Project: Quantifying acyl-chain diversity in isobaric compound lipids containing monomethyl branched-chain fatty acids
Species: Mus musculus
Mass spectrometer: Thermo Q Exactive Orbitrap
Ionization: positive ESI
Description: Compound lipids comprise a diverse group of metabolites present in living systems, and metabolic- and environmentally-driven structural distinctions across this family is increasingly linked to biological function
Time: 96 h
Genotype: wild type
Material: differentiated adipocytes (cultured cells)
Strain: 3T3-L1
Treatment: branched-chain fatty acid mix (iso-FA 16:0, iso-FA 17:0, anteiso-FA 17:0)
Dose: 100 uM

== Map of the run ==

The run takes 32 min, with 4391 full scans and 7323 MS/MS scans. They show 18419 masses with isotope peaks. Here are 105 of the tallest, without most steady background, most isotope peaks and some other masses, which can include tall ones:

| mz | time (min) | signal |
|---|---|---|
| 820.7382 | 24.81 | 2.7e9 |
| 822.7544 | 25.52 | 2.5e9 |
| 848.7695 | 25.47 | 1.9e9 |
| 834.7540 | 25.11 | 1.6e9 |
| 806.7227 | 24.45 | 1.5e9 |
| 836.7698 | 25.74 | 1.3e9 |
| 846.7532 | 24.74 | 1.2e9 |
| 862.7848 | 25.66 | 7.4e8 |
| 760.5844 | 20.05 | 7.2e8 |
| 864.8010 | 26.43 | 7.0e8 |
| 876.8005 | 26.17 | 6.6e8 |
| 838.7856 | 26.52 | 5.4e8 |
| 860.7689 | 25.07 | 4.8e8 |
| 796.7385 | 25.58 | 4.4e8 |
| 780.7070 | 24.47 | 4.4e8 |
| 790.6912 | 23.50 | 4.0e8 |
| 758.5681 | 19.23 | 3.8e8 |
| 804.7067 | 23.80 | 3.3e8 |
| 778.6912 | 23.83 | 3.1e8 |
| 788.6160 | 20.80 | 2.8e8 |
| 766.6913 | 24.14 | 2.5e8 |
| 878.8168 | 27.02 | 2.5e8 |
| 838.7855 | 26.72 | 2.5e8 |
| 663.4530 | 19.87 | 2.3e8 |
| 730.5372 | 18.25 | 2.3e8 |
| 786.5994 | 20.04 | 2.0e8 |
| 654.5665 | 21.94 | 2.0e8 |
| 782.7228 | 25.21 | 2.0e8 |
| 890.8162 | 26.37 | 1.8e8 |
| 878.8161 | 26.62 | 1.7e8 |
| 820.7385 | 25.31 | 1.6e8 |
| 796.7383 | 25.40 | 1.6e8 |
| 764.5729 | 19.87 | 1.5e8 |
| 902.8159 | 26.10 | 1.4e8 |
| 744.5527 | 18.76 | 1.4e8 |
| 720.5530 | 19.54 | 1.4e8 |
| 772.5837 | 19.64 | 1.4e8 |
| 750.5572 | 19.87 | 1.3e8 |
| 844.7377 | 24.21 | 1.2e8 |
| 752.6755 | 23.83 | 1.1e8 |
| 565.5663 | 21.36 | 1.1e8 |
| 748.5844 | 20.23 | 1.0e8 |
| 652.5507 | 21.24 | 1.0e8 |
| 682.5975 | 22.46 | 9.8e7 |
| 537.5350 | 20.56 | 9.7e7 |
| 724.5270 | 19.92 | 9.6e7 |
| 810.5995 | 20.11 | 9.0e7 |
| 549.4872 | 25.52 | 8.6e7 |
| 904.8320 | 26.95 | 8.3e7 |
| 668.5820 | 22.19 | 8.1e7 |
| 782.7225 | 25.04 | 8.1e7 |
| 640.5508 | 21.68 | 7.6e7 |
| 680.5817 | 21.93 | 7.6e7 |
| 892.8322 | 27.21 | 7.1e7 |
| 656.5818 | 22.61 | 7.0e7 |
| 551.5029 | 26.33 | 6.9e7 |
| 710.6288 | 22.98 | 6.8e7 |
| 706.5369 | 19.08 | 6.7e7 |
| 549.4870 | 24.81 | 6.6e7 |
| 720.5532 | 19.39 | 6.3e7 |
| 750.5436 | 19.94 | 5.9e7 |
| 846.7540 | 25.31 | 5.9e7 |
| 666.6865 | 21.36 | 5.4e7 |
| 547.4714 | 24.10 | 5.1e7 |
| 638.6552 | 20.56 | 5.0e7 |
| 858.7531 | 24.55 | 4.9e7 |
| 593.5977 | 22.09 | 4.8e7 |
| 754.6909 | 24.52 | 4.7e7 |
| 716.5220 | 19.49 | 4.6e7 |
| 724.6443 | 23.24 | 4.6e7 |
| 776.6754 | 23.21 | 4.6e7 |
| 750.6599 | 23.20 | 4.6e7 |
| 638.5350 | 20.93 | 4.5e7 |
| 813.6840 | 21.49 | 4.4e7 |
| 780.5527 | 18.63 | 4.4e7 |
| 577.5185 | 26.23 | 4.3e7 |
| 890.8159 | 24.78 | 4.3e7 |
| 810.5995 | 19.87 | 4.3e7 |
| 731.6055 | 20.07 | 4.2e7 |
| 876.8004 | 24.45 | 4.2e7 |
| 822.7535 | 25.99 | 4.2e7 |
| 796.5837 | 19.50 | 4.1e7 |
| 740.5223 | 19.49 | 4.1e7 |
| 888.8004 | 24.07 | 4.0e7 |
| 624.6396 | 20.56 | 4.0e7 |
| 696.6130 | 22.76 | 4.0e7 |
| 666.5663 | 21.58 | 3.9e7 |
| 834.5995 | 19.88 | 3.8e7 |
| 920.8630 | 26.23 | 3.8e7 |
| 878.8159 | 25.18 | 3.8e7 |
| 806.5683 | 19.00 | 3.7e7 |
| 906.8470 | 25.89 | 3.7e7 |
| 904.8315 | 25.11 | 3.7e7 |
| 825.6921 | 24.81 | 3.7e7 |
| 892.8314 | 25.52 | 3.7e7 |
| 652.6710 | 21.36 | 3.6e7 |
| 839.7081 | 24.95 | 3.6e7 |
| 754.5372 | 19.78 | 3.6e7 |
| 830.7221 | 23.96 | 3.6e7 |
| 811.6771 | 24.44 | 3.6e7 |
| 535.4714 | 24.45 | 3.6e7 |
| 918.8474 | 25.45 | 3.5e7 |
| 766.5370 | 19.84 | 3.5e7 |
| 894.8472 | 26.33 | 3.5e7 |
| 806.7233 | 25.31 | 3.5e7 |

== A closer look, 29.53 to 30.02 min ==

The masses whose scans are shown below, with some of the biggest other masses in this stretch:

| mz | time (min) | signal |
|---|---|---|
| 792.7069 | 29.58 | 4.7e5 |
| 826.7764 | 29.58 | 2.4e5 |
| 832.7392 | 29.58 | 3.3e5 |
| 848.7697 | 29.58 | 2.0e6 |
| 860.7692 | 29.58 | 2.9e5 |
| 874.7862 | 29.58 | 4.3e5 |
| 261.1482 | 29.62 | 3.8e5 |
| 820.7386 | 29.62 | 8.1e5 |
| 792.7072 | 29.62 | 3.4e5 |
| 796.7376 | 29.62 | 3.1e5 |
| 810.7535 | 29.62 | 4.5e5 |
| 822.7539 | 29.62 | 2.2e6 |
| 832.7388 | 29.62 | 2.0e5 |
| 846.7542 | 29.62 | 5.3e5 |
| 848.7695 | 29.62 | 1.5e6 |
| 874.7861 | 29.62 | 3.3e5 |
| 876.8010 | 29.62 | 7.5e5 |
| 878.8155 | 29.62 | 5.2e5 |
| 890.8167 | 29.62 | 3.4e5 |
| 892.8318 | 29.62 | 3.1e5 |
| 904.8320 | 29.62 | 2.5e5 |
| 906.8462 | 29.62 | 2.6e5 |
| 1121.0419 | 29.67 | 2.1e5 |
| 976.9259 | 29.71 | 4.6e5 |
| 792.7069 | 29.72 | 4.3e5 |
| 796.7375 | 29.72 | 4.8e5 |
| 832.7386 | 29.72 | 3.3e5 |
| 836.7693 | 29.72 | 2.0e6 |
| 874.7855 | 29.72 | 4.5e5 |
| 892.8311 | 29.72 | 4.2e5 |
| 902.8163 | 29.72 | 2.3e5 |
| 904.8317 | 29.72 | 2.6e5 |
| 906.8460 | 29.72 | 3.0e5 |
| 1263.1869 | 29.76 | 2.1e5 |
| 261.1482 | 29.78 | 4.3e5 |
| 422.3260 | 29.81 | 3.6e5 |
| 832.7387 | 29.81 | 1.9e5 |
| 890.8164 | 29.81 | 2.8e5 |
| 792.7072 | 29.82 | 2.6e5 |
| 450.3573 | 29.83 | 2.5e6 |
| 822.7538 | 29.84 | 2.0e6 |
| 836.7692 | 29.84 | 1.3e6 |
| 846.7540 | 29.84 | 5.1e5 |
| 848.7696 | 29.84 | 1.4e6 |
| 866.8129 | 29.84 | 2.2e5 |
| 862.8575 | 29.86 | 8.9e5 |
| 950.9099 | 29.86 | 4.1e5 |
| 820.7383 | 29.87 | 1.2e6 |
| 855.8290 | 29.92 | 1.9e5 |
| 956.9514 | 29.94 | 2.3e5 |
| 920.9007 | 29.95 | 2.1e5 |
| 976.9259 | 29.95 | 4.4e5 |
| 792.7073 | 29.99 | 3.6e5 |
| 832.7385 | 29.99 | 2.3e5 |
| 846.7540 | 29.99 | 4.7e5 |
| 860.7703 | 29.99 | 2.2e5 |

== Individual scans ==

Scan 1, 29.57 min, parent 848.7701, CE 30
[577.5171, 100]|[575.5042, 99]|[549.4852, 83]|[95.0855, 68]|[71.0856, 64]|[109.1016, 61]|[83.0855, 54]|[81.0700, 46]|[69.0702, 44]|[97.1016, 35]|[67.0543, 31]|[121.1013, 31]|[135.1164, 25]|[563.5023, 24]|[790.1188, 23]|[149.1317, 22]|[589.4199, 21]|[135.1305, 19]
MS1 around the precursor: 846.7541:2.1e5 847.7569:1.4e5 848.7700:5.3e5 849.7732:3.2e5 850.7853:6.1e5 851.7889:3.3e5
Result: triacylglycerol; TG 50:2; C53H98O6; [M+NH4]+. Sum composition; the individual chains are not resolved.
Fragment ions: 67.0543 C5H7+; 69.0702 C5H9+; 71.0856 C5H11+; 81.0700 C6H9+; 83.0855 C6H11+; 95.0855 C7H11+; 97.1016 C7H13+; 109.1016 C8H13+; 121.1013 C9H13+; 135.1164 C10H15+; 149.1317 C11H17+; 549.4852 C35H65O4+; 563.5023 C36H67O4+; 577.5171 C37H69O4+

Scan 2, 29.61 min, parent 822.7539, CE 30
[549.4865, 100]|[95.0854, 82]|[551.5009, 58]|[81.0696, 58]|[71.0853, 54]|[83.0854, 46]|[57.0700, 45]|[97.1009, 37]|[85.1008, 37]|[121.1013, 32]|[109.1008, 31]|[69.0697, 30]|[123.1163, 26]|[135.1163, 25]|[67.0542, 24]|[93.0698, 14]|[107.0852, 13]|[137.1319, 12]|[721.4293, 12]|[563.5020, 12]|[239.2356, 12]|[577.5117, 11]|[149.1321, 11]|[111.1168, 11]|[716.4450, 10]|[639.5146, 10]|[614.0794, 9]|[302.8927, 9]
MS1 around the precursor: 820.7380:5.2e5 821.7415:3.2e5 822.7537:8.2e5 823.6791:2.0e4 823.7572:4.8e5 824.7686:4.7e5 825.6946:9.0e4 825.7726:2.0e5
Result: Lipid: TG 48:1 (C51H96O6, [M+NH4]+).
Fragment ions: 57.0700 C4H9+; 67.0542 C5H7+; 69.0697 C5H9+; 71.0853 C5H11+; 81.0696 C6H9+; 83.0854 C6H11+; 85.1008 C6H13+; 93.0698 C7H9+; 95.0854 C7H11+; 97.1009 C7H13+; 107.0852 C8H11+; 109.1008 C8H13+; 111.1168 C8H15+; 121.1013 C9H13+; 123.1163 C9H15+; 135.1163 C10H15+; 137.1319 C10H17+; 149.1321 C11H17+; 239.2356 C16H31O+; 549.4865 C35H65O4+; 551.5009 C35H67O4+; 563.5020 C36H67O4+

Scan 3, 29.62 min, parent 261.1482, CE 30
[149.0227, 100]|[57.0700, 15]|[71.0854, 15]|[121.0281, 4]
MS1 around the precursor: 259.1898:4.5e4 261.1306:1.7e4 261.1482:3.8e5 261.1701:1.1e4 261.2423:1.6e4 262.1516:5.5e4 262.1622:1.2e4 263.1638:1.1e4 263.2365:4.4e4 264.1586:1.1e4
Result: Composition C16H21O3+; not identified further.
Fragment ions: 57.0700 C4H9+; 71.0854 C5H11+; 121.0281 C7H5O2+; 149.0227 C8H5O3+

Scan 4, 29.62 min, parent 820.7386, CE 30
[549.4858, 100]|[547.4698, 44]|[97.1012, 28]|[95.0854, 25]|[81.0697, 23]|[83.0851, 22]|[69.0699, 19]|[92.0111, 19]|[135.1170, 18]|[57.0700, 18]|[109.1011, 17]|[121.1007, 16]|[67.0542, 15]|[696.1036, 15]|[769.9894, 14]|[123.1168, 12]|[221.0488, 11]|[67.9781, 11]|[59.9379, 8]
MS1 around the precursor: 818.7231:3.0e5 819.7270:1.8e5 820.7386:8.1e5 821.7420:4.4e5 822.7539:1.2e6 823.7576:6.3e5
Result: Lipid: TG 48:2 (C51H94O6, [M+NH4]+).
Fragment ions: 57.0700 C4H9+; 67.0542 C5H7+; 69.0699 C5H9+; 81.0697 C6H9+; 83.0851 C6H11+; 95.0854 C7H11+; 97.1012 C7H13+; 109.1011 C8H13+; 121.1007 C9H13+; 123.1168 C9H15+; 135.1170 C10H15+; 547.4698 C35H63O4+; 549.4858 C35H65O4+

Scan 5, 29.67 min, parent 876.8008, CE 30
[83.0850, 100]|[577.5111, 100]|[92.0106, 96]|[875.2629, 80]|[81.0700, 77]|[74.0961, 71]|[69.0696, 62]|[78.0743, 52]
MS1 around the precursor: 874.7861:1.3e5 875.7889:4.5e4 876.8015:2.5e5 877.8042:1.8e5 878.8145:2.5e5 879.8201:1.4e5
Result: Composition C55H106NO6+; not identified further.
Fragment ions: 69.0696 C5H9+; 81.0700 C6H9+; 83.0850 C6H11+

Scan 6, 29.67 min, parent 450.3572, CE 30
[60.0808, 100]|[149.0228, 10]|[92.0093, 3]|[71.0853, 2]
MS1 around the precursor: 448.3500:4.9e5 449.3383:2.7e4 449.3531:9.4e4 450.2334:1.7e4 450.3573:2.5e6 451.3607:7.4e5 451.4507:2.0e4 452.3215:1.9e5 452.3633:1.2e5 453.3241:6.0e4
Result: Ion formula probably C27H48NO4+.
Fragment ions: 60.0808 C3H10N+; 149.0228 C8H5O3+

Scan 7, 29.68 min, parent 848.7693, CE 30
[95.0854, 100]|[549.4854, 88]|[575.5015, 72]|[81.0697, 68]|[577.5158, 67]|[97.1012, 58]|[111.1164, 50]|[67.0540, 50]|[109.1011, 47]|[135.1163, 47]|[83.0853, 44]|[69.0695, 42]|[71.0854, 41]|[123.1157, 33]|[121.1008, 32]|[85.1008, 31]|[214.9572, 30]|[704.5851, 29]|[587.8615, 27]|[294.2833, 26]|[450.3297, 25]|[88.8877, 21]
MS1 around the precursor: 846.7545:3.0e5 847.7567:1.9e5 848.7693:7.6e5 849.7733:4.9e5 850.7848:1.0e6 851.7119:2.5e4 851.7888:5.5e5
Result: [M+NH4]+ of TG 50:2, C53H98O6 (rule-based lipid annotation).
Fragment ions: 67.0540 C5H7+; 69.0695 C5H9+; 71.0854 C5H11+; 81.0697 C6H9+; 83.0853 C6H11+; 85.1008 C6H13+; 95.0854 C7H11+; 97.1012 C7H13+; 109.1011 C8H13+; 111.1164 C8H15+; 121.1008 C9H13+; 123.1157 C9H15+; 135.1163 C10H15+; 549.4854 C35H65O4+; 575.5015 C37H67O4+; 577.5158 C37H69O4+

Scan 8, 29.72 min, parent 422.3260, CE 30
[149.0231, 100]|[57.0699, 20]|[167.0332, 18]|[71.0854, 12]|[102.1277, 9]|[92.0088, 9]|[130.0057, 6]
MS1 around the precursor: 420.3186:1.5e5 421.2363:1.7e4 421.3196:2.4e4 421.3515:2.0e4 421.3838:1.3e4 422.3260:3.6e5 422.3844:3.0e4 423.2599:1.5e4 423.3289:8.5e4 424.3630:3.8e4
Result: C25H44NO4+; most likely C25H40O4 as [M+NH4]+. No structure assigned. Likely class: Benzene and substituted derivatives.
Fragment ions: 57.0699 C4H9+; 71.0854 C5H11+; 149.0231 C8H5O3+; 167.0332 C8H7O4+

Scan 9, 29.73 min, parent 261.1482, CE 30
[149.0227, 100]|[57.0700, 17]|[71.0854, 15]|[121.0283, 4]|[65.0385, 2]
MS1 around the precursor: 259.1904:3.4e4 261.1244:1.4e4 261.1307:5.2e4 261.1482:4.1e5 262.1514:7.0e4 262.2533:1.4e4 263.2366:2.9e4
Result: Composition C16H21O3+; not identified further. Likely class: Benzene and substituted derivatives.
Fragment ions: 57.0700 C4H9+; 71.0854 C5H11+; 149.0227 C8H5O3+

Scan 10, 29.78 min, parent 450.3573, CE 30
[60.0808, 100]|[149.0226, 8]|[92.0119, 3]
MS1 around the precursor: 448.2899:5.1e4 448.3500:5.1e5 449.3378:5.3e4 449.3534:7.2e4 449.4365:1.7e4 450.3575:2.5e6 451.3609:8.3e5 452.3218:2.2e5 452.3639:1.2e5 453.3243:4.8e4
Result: Composition C27H48NO4+; not identified further.
Fragment ions: 60.0808 C3H10N+; 149.0226 C8H5O3+

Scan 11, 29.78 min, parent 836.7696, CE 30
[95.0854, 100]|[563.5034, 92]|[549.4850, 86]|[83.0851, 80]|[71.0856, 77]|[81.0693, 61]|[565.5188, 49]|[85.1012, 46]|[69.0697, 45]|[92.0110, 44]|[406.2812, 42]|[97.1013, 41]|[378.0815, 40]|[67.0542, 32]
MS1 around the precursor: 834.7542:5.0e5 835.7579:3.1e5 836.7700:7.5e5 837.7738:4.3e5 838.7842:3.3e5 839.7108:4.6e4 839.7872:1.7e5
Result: Level 3: TG 49:1 | C52H98O6 | [M+NH4]+.
Fragment ions: 67.0542 C5H7+; 69.0697 C5H9+; 71.0856 C5H11+; 81.0693 C6H9+; 83.0851 C6H11+; 85.1012 C6H13+; 95.0854 C7H11+; 97.1013 C7H13+; 549.4850 C35H65O4+; 563.5034 C36H67O4+; 565.5188 C36H69O4+

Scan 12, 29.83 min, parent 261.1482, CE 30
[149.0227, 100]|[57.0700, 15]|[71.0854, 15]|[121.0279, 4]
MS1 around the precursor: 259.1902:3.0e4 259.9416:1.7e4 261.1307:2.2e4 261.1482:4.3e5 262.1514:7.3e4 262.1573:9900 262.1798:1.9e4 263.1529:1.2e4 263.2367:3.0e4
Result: Composition C16H21O3+; not identified further. Likely class: Benzene and substituted derivatives.
Fragment ions: 57.0700 C4H9+; 71.0854 C5H11+; 149.0227 C8H5O3+

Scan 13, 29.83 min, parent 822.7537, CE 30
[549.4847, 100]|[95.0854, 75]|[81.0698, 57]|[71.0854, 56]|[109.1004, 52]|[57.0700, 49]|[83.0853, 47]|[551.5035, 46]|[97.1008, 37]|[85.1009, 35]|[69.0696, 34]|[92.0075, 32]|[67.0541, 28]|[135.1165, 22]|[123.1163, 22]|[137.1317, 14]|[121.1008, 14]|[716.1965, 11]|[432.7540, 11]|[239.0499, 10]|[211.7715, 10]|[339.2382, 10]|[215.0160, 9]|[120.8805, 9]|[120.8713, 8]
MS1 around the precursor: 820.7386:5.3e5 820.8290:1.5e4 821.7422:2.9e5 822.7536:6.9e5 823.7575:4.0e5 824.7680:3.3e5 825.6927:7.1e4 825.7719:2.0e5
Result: Level 3: TG 48:1 | C51H96O6 | [M+NH4]+.
Fragment ions: 57.0700 C4H9+; 67.0541 C5H7+; 69.0696 C5H9+; 71.0854 C5H11+; 81.0698 C6H9+; 83.0853 C6H11+; 85.1009 C6H13+; 95.0854 C7H11+; 97.1008 C7H13+; 109.1004 C8H13+; 121.1008 C9H13+; 123.1163 C9H15+; 135.1165 C10H15+; 137.1317 C10H17+; 549.4847 C35H65O4+; 551.5035 C35H67O4+

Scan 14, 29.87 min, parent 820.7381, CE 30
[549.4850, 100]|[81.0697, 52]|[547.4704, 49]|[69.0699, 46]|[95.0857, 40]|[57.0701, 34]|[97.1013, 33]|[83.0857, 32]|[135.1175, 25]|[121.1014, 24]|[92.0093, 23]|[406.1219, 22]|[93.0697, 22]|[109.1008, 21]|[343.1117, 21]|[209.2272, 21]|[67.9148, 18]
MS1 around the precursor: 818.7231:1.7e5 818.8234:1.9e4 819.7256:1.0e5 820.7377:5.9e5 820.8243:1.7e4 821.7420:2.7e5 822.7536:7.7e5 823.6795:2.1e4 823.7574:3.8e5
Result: Composition C51H98NO6+; not identified further. Likely class: Glycerolipids.
Fragment ions: 57.0701 C4H9+; 69.0699 C5H9+; 81.0697 C6H9+; 83.0857 C6H11+; 93.0697 C7H9+; 95.0857 C7H11+; 97.1013 C7H13+; 109.1008 C8H13+; 121.1014 C9H13+; 547.4704 C35H63O4+; 549.4850 C35H65O4+

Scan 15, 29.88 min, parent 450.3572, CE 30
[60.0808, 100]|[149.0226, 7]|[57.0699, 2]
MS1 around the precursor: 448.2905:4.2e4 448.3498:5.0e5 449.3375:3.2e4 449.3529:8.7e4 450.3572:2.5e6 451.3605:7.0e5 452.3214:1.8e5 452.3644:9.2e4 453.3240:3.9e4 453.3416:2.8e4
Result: Ion formula probably C27H48NO4+.
Fragment ions: 60.0808 C3H10N+; 149.0226 C8H5O3+

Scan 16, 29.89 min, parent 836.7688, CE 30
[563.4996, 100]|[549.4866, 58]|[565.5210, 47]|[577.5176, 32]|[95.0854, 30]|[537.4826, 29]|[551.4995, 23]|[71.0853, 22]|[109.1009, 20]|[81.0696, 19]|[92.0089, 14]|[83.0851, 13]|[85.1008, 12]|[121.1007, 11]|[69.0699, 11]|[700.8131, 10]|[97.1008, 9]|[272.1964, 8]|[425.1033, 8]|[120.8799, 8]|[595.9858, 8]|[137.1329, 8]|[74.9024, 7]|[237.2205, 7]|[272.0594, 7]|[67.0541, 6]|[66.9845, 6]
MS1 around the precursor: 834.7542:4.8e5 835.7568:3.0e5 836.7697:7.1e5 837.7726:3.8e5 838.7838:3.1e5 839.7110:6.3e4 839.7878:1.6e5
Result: triacylglycerol; TG 49:1; C52H98O6; [M+NH4]+. Only the total of carbons and double bonds is known.
Fragment ions: 67.0541 C5H7+; 69.0699 C5H9+; 71.0853 C5H11+; 81.0696 C6H9+; 83.0851 C6H11+; 85.1008 C6H13+; 95.0854 C7H11+; 97.1008 C7H13+; 109.1009 C8H13+; 121.1007 C9H13+; 137.1329 C10H17+; 237.2205 C16H29O+; 549.4866 C35H65O4+; 577.5176 C37H69O4+

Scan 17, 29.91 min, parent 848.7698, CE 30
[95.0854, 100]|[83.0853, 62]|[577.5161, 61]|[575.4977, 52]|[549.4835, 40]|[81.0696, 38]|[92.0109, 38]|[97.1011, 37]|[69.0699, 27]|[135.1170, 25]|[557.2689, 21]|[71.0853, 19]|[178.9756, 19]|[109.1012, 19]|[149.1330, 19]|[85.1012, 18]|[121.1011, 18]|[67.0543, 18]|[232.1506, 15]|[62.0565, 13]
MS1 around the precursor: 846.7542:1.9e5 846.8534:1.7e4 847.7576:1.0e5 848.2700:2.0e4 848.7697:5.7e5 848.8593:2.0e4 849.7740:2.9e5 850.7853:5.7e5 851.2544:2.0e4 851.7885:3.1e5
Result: Ion formula probably C53H102NO6+.
Fragment ions: 67.0543 C5H7+; 69.0699 C5H9+; 71.0853 C5H11+; 81.0696 C6H9+; 83.0853 C6H11+; 85.1012 C6H13+; 95.0854 C7H11+; 97.1011 C7H13+; 109.1012 C8H13+; 121.1011 C9H13+; 135.1170 C10H15+; 149.1330 C11H17+; 577.5161 C37H69O4+

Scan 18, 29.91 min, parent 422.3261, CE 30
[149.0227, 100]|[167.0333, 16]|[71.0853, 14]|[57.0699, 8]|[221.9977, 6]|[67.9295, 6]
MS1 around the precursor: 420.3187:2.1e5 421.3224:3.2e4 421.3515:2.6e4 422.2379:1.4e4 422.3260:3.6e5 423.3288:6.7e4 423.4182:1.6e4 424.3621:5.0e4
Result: C25H44NO4+; most likely C25H40O4 as [M+NH4]+. No structure assigned. Likely class: Benzene and substituted derivatives.
Fragment ions: 57.0699 C4H9+; 71.0853 C5H11+; 149.0227 C8H5O3+; 167.0333 C8H7O4+

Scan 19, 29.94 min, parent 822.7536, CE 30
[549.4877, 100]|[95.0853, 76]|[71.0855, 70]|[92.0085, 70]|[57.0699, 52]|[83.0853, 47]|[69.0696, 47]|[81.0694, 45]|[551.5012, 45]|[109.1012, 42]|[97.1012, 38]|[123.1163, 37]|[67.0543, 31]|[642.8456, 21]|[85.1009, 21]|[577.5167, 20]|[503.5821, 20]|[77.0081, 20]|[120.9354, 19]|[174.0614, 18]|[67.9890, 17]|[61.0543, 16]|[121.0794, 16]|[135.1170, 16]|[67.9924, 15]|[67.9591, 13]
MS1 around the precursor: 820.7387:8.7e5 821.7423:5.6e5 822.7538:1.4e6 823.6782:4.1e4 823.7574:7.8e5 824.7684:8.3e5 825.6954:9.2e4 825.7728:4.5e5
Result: Level 3: TG 48:1 | C51H96O6 | [M+NH4]+.
Fragment ions: 57.0699 C4H9+; 67.0543 C5H7+; 67.9890 C3O2+•; 69.0696 C5H9+; 71.0855 C5H11+; 81.0694 C6H9+; 83.0853 C6H11+; 85.1009 C6H13+; 95.0853 C7H11+; 97.1012 C7H13+; 109.1012 C8H13+; 123.1163 C9H15+; 135.1170 C10H15+; 549.4877 C35H65O4+; 551.5012 C35H67O4+; 577.5167 C37H69O4+

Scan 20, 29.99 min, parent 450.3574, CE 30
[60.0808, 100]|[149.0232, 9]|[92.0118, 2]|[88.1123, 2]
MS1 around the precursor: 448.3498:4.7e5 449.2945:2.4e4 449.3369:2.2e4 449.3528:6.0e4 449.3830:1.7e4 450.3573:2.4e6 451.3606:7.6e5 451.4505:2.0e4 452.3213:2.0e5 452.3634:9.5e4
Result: Ion formula probably C27H48NO4+.
Fragment ions: 60.0808 C3H10N+; 149.0232 C8H5O3+

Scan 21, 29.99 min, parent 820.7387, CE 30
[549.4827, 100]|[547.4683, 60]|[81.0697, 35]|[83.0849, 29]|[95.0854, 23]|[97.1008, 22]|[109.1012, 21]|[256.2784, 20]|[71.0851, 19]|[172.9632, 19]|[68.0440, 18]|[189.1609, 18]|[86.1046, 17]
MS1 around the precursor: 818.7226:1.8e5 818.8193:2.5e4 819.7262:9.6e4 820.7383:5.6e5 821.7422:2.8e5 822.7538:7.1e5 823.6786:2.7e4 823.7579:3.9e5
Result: triacylglycerol; TG 48:2; C51H94O6; [M+NH4]+. Only the total of carbons and double bonds is known.
Fragment ions: 71.0851 C5H11+; 81.0697 C6H9+; 83.0849 C6H11+; 95.0854 C7H11+; 97.1008 C7H13+; 109.1012 C8H13+

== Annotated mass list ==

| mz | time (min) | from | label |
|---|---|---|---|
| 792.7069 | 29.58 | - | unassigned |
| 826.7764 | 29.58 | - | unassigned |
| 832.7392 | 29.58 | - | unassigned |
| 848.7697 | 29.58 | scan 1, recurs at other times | TG 50:2, C53H98O6 [M+NH4]+ (perhaps background, or a peak's tail) |
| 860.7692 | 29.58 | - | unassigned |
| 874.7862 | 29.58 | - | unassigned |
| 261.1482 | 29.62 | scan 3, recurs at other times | C16H21O3+ (perhaps background, or a peak's tail) |
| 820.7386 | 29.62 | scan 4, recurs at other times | TG 48:2, C51H94O6 [M+NH4]+ (perhaps background, or a peak's tail) |
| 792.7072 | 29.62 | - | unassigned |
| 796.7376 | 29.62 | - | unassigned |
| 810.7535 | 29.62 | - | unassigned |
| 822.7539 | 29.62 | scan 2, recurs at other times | TG 48:1, C51H96O6 [M+NH4]+ (perhaps background, or a peak's tail) |
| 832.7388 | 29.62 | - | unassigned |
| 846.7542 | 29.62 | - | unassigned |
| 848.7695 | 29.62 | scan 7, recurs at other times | TG 50:2, C53H98O6 [M+NH4]+ (perhaps background, or a peak's tail) |
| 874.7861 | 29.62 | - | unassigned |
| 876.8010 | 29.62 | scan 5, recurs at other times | C55H106NO6+ (perhaps background, or a peak's tail) |
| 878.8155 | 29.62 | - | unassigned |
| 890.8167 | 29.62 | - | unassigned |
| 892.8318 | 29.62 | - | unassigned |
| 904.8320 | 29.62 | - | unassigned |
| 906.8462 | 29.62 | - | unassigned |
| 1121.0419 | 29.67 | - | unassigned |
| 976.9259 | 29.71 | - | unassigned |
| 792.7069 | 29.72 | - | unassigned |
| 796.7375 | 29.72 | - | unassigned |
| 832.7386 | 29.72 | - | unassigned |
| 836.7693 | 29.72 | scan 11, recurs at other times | TG 49:1, C52H98O6 [M+NH4]+ (perhaps background, or a peak's tail) |
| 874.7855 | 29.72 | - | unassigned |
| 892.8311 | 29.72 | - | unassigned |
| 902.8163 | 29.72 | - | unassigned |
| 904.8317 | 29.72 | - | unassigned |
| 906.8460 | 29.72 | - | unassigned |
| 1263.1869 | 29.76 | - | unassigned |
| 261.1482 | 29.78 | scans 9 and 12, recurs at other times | C16H21O3+ (perhaps background, or a peak's tail) |
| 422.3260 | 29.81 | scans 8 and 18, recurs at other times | probably C25H40O4 [M+NH4]+ (perhaps background, or a peak's tail) |
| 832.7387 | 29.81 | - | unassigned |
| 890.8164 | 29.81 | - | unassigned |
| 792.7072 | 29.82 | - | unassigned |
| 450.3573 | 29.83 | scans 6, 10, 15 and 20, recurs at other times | tentatively C27H48NO4+ (perhaps background, or a peak's tail) |
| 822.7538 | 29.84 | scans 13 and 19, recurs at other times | TG 48:1, C51H96O6 [M+NH4]+ (perhaps background, or a peak's tail) |
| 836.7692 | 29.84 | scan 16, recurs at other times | TG 49:1, C52H98O6 [M+NH4]+ (perhaps background, or a peak's tail) |
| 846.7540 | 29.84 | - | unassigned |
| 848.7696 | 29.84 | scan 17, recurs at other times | tentatively C53H102NO6+ (perhaps background, or a peak's tail) |
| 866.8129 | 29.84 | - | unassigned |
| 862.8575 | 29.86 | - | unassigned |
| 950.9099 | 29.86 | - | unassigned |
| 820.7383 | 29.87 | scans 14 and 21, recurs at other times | TG 48:2, C51H94O6 [M+NH4]+ (perhaps background, or a peak's tail) |
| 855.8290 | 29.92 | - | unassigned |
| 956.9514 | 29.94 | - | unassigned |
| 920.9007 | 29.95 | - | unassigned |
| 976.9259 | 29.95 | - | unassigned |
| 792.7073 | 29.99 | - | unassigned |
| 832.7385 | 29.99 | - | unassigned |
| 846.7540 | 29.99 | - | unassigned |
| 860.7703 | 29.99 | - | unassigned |